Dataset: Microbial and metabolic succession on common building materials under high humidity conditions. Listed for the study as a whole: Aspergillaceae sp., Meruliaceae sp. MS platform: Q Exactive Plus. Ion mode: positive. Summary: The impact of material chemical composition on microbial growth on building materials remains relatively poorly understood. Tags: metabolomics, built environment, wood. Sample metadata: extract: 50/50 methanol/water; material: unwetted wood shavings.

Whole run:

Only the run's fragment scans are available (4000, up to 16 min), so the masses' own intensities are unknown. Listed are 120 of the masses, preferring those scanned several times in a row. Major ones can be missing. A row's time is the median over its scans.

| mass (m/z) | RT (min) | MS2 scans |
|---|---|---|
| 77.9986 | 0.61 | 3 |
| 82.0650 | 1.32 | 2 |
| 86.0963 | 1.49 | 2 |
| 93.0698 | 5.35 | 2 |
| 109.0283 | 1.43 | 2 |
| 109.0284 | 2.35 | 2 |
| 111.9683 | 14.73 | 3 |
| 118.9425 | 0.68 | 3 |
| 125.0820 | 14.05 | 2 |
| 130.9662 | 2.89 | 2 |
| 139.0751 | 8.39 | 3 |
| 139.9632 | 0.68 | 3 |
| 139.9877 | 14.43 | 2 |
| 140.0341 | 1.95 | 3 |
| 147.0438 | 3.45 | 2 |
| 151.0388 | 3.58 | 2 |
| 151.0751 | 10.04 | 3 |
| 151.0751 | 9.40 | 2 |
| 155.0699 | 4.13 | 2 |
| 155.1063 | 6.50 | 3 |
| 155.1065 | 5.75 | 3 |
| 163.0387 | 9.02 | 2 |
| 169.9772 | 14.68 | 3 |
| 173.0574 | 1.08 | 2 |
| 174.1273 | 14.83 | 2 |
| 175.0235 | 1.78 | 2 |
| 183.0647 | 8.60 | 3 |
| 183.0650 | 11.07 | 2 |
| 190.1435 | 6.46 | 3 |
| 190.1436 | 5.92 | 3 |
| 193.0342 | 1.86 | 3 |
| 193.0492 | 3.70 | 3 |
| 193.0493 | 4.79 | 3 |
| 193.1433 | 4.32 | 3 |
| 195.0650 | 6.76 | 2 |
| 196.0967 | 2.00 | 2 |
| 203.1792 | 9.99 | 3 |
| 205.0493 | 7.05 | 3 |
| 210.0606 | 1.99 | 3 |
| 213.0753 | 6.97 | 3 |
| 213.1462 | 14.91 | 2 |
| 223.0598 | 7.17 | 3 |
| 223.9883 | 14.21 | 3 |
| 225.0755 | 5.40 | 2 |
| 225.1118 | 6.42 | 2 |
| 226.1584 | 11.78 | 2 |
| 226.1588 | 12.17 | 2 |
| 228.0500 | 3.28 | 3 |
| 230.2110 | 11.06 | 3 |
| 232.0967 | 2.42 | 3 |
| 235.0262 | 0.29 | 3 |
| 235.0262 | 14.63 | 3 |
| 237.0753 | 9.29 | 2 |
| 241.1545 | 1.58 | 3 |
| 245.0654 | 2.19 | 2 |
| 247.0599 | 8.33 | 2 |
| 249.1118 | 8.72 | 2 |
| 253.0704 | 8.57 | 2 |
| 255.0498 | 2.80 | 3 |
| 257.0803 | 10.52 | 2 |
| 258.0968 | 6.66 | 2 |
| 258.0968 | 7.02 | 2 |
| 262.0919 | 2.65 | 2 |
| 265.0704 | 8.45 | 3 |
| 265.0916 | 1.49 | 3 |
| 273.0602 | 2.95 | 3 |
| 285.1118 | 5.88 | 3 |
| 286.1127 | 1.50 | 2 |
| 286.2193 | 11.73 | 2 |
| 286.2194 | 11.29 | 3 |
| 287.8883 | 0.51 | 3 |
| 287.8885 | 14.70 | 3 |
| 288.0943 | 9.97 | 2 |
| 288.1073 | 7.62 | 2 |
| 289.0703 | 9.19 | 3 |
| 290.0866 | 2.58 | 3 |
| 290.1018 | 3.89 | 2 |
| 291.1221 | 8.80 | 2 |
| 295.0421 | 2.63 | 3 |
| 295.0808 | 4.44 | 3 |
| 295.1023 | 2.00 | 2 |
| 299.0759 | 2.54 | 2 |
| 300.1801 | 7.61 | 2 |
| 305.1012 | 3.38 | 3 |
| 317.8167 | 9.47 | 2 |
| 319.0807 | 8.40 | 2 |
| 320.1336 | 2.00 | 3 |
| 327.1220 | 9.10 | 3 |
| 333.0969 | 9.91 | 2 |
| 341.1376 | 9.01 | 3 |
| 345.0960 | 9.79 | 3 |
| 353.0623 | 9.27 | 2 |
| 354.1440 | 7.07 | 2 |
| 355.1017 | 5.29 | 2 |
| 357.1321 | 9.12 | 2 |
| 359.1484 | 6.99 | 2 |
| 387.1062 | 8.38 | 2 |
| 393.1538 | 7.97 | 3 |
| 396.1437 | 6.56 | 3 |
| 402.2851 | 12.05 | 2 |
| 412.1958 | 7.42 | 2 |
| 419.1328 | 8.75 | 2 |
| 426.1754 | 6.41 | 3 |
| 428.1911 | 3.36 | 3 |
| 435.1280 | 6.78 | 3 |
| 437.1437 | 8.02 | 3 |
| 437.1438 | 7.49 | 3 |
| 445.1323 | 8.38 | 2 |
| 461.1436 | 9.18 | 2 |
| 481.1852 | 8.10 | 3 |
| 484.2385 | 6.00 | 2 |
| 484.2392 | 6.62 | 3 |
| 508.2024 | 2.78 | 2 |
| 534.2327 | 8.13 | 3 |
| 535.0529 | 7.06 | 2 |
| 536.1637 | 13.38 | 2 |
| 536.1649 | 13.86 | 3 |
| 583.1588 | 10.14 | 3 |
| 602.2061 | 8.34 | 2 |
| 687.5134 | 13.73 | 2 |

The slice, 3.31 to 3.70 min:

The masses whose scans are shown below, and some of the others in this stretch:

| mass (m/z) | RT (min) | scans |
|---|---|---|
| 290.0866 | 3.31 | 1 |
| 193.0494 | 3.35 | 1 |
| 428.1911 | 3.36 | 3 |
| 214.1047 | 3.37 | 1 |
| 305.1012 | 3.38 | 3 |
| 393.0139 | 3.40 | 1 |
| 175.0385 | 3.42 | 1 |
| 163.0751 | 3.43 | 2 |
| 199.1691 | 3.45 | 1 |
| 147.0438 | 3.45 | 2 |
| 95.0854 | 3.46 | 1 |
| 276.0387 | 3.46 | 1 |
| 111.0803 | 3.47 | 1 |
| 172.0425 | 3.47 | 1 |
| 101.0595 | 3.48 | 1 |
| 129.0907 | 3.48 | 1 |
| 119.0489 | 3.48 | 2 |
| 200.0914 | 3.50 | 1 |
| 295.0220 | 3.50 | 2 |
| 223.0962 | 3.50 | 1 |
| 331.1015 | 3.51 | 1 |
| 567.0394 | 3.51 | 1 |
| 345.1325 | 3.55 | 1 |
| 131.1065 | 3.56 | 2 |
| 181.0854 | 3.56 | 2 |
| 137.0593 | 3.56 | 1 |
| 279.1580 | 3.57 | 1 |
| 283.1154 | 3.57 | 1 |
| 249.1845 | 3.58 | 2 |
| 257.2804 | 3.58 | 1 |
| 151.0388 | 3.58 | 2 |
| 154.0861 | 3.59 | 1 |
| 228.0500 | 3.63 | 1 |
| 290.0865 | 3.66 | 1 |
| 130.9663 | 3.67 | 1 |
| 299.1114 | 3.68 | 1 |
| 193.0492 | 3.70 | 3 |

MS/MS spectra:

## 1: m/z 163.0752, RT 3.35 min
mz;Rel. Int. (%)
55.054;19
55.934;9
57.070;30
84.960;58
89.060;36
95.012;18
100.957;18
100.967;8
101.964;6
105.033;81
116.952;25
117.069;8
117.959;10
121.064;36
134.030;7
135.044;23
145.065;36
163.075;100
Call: The ion is C10H11O2+. Possibly formed in the source.
Assigned peaks: 163.075 = C10H11O2+ precursor; 145.065 = C10H9O+ (loss of H2O); 135.044 = C8H7O2+ (loss of C2H4); 121.064 = C8H9O+ (loss of C2H2O); 117.069 = C9H9+ (loss of CH2O2); 105.033 = C7H5O+ (loss of C3H6O); 95.012 = C5H3O2+ (loss of C5H8); 55.054 = C4H7+

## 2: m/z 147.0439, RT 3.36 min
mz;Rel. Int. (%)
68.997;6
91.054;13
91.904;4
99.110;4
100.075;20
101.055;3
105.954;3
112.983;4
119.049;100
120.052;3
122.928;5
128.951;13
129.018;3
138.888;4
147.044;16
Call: The ion is C9H7O2+. Possibly formed in the source.
Assigned peaks: 147.044 = C9H7O2+ precursor; 119.049 = C8H7O+ (loss of CO); 91.054 = C7H7+ (loss of C2O2); 68.997 = C3HO2+ (loss of C6H6)

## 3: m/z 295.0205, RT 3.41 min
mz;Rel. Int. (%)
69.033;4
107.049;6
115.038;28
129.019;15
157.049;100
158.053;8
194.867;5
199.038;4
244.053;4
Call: Best ion formula, uncertain: C11H12KO7+. This ion alone may not settle the call.
Assigned peaks: 157.049 = C7H9O4+; 129.019 = C5H5O4+; 115.038 = C5H7O3+; 107.049 = C7H7O+

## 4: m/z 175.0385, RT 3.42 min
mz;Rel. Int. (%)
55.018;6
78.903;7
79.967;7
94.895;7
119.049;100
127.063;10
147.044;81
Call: The ion is C10H7O3+. Possibly formed in the source.
Assigned peaks: 147.044 = C9H7O2+ (loss of CO); 119.049 = C8H7O+ (loss of C2O2); 55.018 = C3H3O+

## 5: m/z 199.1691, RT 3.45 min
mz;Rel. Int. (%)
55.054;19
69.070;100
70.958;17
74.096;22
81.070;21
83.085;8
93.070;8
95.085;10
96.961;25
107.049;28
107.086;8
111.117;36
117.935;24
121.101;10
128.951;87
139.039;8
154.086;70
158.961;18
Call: The ion is C12H23O2+. Much of the strong signal is not assigned to this ion.

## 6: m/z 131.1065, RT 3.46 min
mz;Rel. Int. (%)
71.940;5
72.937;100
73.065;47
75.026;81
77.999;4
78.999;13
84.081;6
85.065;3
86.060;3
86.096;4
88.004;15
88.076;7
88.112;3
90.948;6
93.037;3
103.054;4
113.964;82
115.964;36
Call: C7H15O2+; most likely C7H14O2 as [M+H]+. No structure assigned. Much of the strong signal is not assigned to this ion.

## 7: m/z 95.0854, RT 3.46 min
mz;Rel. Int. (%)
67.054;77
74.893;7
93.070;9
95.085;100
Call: The ion is C7H11+.
Assigned peaks: 95.085 = C7H11+ precursor; 67.054 = C5H7+ (loss of C2H4)

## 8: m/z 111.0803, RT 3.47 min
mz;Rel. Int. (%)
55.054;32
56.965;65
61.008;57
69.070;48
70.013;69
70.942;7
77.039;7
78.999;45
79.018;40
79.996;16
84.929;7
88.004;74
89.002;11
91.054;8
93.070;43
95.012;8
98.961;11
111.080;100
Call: C7H11O+; most likely C7H10O as [M+H]+. No structure assigned.

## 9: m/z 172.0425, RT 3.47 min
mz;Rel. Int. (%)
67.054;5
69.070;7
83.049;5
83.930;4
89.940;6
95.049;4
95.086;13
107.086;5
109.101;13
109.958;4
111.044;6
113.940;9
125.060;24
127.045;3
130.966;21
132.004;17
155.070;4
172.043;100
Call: Best ion formula, uncertain: C7H10NO2S+.

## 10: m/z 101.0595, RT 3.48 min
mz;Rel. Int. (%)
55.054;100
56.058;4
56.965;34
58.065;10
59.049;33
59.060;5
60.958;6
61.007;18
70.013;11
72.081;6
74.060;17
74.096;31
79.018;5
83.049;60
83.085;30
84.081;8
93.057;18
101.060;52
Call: C5H9O2+; most likely C5H8O2 as [M+H]+. No structure assigned. This scan alone may not settle the call.
Candidates for C5H8O2 [M+H]+, with the chance of each: Acetylacetone, CC(=O)CC(C)=O, p=0.22; 4-Oxopentanal, CC(=O)CCC=O, p=0.10; Glutaraldehyde, O=CCCCC=O, p=0.06; 5-valerolactone, O=C1CCCCO1, p=0.06; something else, p=0.56
Assigned peaks: 101.060 = C5H9O2+ precursor; 83.049 = C5H7O+ (loss of H2O); 59.049 = C3H7O+ (loss of C2H2O); 55.054 = C4H7+ (loss of CH2O2)

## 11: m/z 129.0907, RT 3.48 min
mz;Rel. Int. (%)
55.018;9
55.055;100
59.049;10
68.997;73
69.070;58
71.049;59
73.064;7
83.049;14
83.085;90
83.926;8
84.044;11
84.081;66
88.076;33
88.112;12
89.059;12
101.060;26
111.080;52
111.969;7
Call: Losses from the precursor: H2O to 111.080, C2H4 to 101.060, CH2O2 to 83.085, C2H4O2 to 69.070. Fragments with one fitting formula: 111.080 C7H11O+, 101.060 C5H9O2+, 89.059 C4H9O2+, 88.076 C4H10NO+, 84.081 C5H10N+, 84.044 C4H6NO+, 83.085 C6H11+, 83.049 C5H7O+, 71.049 C4H7O+, 69.070 C5H9+, 59.049 C3H7O+, 55.055 C4H7+, 55.018 C3H3O+. Possible markers: 84.081 (lysine or pipecolate immonium). No formula scored well. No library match.

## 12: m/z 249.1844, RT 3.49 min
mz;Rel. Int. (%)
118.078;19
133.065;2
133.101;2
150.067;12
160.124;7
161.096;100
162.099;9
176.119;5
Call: The ion is C16H25O2+.
Assigned peaks: 161.096 = C11H13O+ (loss of C5H12O); 150.067 = C9H10O2+•; 118.078 = C9H10+•

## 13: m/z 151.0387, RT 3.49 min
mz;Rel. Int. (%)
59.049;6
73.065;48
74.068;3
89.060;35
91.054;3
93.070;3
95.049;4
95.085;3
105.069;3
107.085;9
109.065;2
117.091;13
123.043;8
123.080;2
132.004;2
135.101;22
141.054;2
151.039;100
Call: Best ion formula, uncertain: C8H7O3+. This ion alone may not settle the call. Much of the strong signal is not assigned to this ion.

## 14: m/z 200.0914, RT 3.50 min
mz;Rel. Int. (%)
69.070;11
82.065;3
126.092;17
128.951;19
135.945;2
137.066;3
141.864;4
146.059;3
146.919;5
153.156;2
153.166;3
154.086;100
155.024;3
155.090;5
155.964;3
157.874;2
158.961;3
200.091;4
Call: The ion is C9H14NO4+. Class: Carboxylic acids and derivatives.
Assigned peaks: 200.091 = C9H14NO4+ precursor; 154.086 = C8H12NO2+ (loss of CH2O2); 126.092 = C7H12NO+ (loss of C2H2O3); 69.070 = C5H9+

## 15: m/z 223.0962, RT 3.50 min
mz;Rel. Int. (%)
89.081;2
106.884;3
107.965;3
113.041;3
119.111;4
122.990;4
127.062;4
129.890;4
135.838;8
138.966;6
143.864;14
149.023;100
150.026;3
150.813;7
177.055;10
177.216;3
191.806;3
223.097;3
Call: Likely Diethyl phthalate, CCOC(=O)c1ccccc1C(=O)OCC or a close isomer (C12H14O4, [M+H]+).
Candidates for C12H14O4 [M+H]+, with the chance of each: Diethyl phthalate, CCOC(=O)c1ccccc1C(=O)OCC, p=0.36; 3,3-diethoxy-2-benzofuran-1-one, CCOC1(OCC)OC(=O)c2ccccc21, p=0.06; ethyl 2-hydroxy-3-propanoylbenzoate, CCOC(=O)c1cccc(C(=O)CC)c1O, p=0.04; something else, p=0.54
Assigned peaks: 223.097 = C12H15O4+ precursor; 177.055 = C10H9O3+ (loss of C2H6O); 149.023 = C8H5O3+ (loss of C4H10O)

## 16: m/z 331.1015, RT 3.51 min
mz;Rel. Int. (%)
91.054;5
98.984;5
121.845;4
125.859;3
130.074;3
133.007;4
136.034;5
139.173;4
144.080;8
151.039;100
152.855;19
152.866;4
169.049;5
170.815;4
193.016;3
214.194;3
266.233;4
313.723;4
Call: Best ion formula, uncertain: C14H19O9+.
Assigned peaks: 169.049 = C8H9O4+; 151.039 = C8H7O3+; 91.054 = C7H7+

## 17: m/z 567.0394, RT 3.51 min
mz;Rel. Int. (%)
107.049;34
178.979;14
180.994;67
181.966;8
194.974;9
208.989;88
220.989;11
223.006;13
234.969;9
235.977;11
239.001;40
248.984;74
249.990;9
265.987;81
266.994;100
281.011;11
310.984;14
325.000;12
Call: Fragments with one fitting formula: 107.049 C7H7O+. No formula scored well. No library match.

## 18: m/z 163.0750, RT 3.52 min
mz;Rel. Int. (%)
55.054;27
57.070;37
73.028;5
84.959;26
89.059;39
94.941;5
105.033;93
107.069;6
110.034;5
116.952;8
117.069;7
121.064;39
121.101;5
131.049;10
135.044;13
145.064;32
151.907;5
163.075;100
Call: The ion is C10H11O2+.
Assigned peaks: 163.075 = C10H11O2+ precursor; 145.064 = C10H9O+ (loss of H2O); 135.044 = C8H7O2+ (loss of C2H4); 131.049 = C9H7O+ (loss of CH4O); 121.064 = C8H9O+ (loss of C2H2O); 117.069 = C9H9+ (loss of CH2O2); 105.033 = C7H5O+ (loss of C3H6O); 73.028 = C3H5O2+ (loss of C7H6); 55.054 = C4H7+

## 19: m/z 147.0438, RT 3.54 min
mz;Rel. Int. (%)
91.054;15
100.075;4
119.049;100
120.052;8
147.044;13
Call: The ion is C9H7O2+.
Assigned peaks: 147.044 = C9H7O2+ precursor; 119.049 = C8H7O+ (loss of CO); 91.054 = C7H7+ (loss of C2O2)

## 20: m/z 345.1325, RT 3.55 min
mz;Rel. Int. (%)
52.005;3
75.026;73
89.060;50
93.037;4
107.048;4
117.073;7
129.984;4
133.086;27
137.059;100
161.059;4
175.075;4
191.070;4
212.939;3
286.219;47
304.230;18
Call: C19H21O6+; most likely C19H20O6 as [M+H]+. No structure assigned.
Assigned peaks: 161.059 = C10H9O2+; 137.059 = C8H9O2+; 133.086 = C6H13O3+; 107.048 = C7H7O+; 89.060 = C4H9O2+

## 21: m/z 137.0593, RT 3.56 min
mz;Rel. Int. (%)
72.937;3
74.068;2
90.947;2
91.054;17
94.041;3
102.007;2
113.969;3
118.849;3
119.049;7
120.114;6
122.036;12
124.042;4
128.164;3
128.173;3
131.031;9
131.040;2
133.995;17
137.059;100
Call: C8H9O2+; most likely C8H8O2 as [M+H]+. No structure assigned.

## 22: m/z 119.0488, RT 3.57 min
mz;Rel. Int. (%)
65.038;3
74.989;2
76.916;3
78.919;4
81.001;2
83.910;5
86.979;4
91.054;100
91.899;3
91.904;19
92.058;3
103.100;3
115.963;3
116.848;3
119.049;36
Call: Elutes with scan 21, and the two masses fit one molecule, C8H8O2, as [M+H]+ there and [M+H-H2O]+ here. The ion is then C8H7O+.
Assigned peaks: 119.049 = C8H7O+ precursor; 91.054 = C7H7+ (loss of CO)

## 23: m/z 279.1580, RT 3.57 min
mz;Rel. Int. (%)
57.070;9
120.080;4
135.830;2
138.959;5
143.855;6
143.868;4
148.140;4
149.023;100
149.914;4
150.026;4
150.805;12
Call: C16H23O4+; most likely C16H22O4 as [M+H]+. No structure assigned. Class: Benzene and substituted derivatives.
Candidates for C16H22O4 [M+H]+, with the chance of each: Dibutyl phthalate, CCCCOC(=O)c1ccccc1C(=O)OCCCC, p=0.43; Diisobutyl phthalate, CC(C)COC(=O)c1ccccc1C(=O)OCC(C)C, p=0.09; Octyl hydrogen phthalate, CCCCCCCCOC(=O)c1ccccc1C(=O)O, p=0.04; something else, p=0.44
Assigned peaks: 149.023 = C8H5O3+; 57.070 = C4H9+

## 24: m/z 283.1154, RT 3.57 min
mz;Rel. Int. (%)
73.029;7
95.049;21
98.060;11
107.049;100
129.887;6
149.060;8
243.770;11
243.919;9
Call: Fragments with one fitting formula: 98.060 C5H8NO+, 95.049 C6H7O+, 73.029 C3H5O2+. No formula scored well. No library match.

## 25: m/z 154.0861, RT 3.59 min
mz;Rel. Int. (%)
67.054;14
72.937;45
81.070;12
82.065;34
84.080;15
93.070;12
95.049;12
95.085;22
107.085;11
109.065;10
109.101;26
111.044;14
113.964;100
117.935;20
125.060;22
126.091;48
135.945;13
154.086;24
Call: Comes out with scan 21, and the two masses fit one molecule, C8H8O2, as [M+H]+ there and [M+NH4]+ here. So this ion is probably C8H12NO2+.

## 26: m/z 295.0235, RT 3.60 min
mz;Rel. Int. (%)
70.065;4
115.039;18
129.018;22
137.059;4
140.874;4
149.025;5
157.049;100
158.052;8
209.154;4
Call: Fragments with one fitting formula: 129.018 C5H5O4+, 115.039 C5H7O3+. Candidate ion formulas, none certain: C5H13N4NaO5PS+ 0.08. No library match.

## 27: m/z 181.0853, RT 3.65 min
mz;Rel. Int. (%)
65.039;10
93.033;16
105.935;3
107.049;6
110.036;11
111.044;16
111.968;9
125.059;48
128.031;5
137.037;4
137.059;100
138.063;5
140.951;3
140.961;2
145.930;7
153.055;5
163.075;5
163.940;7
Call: The ion is C10H13O3+.
Assigned peaks: 163.075 = C10H11O2+ (loss of H2O); 153.055 = C8H9O3+ (loss of C2H4); 137.059 = C8H9O2+ (loss of C2H4O); 125.059 = C7H9O2+ (loss of C3H4O); 111.044 = C6H7O2+ (loss of C4H6O); 110.036 = C6H6O2+•; 107.049 = C7H7O+ (loss of C3H6O2); 93.033 = C6H5O+ (loss of C4H8O2); 65.039 = C5H5+

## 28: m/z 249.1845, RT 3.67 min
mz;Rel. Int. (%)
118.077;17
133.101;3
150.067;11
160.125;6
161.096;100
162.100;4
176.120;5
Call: The ion is C16H25O2+.
Assigned peaks: 161.096 = C11H13O+ (loss of C5H12O); 150.067 = C9H10O2+•; 118.077 = C9H10+•

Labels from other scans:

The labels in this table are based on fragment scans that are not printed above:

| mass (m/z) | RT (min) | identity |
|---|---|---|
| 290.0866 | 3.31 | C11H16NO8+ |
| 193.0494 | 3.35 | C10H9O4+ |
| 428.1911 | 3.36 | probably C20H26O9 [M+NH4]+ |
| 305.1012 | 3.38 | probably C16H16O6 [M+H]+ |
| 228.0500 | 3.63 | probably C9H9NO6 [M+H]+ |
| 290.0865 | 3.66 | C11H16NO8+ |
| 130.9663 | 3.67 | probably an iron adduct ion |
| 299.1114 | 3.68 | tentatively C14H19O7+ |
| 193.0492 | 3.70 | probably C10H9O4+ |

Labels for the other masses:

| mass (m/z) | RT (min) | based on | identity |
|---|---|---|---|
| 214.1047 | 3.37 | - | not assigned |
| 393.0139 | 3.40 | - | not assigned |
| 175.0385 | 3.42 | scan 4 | C10H7O3+ |
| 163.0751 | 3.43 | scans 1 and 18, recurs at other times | C10H11O2+ (perhaps background, or a peak's tail) |
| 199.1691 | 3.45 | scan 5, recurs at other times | probably C12H23O2+ (the spectrum may be mixed) (perhaps background, or a peak's tail) |
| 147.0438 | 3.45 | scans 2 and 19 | probably C9H7O2+ |
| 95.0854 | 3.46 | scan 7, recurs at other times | C7H11+ (perhaps background, or a peak's tail) |
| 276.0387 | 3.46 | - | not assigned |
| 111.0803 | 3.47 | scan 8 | probably C7H10O [M+H]+ |
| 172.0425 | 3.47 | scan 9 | tentatively C7H10NO2S+ |
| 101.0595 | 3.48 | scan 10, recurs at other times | probably C5H8O2 [M+H]+ (perhaps background, or a peak's tail) |
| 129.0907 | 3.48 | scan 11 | not assigned |
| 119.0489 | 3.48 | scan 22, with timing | probably [M+H-H2O]+ of the molecule that gives 137.0593 (C8H8O2) |
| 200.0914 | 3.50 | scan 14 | C9H14NO4+ |
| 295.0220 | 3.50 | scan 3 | tentatively C11H12KO7+ |
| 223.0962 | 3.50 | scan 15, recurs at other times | likely Diethyl phthalate or an isomer, C12H14O4 [M+H]+, usually a lab contaminant (perhaps background, or a peak's tail) |
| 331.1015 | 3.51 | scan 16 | tentatively C14H19O9+ |
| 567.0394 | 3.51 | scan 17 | not assigned |
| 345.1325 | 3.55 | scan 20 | probably C19H20O6 [M+H]+ |
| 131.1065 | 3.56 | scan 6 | probably C7H14O2 [M+H]+ (the spectrum may be mixed) |
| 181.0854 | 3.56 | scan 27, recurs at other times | C10H13O3+ (perhaps background, or a peak's tail) |
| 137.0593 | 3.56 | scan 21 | probably C8H8O2 [M+H]+ |
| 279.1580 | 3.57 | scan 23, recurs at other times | probably C16H22O4 [M+H]+ (perhaps background, or a peak's tail) |
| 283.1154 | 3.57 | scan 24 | not assigned |
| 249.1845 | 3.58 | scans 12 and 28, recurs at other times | C16H25O2+ (perhaps background, or a peak's tail) |
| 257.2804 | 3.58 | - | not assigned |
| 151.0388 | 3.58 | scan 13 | tentatively C8H7O3+ (the spectrum may be mixed) |
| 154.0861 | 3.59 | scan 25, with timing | probably [M+NH4]+ of the molecule that gives 137.0593 (C8H8O2) |

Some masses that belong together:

- At 3.56 min, 3 masses probably come from one molecule, C8H8O2: 137.0593 [M+H]+, 154.0861 [M+NH4]+ and 119.0489 [M+H-H2O]+.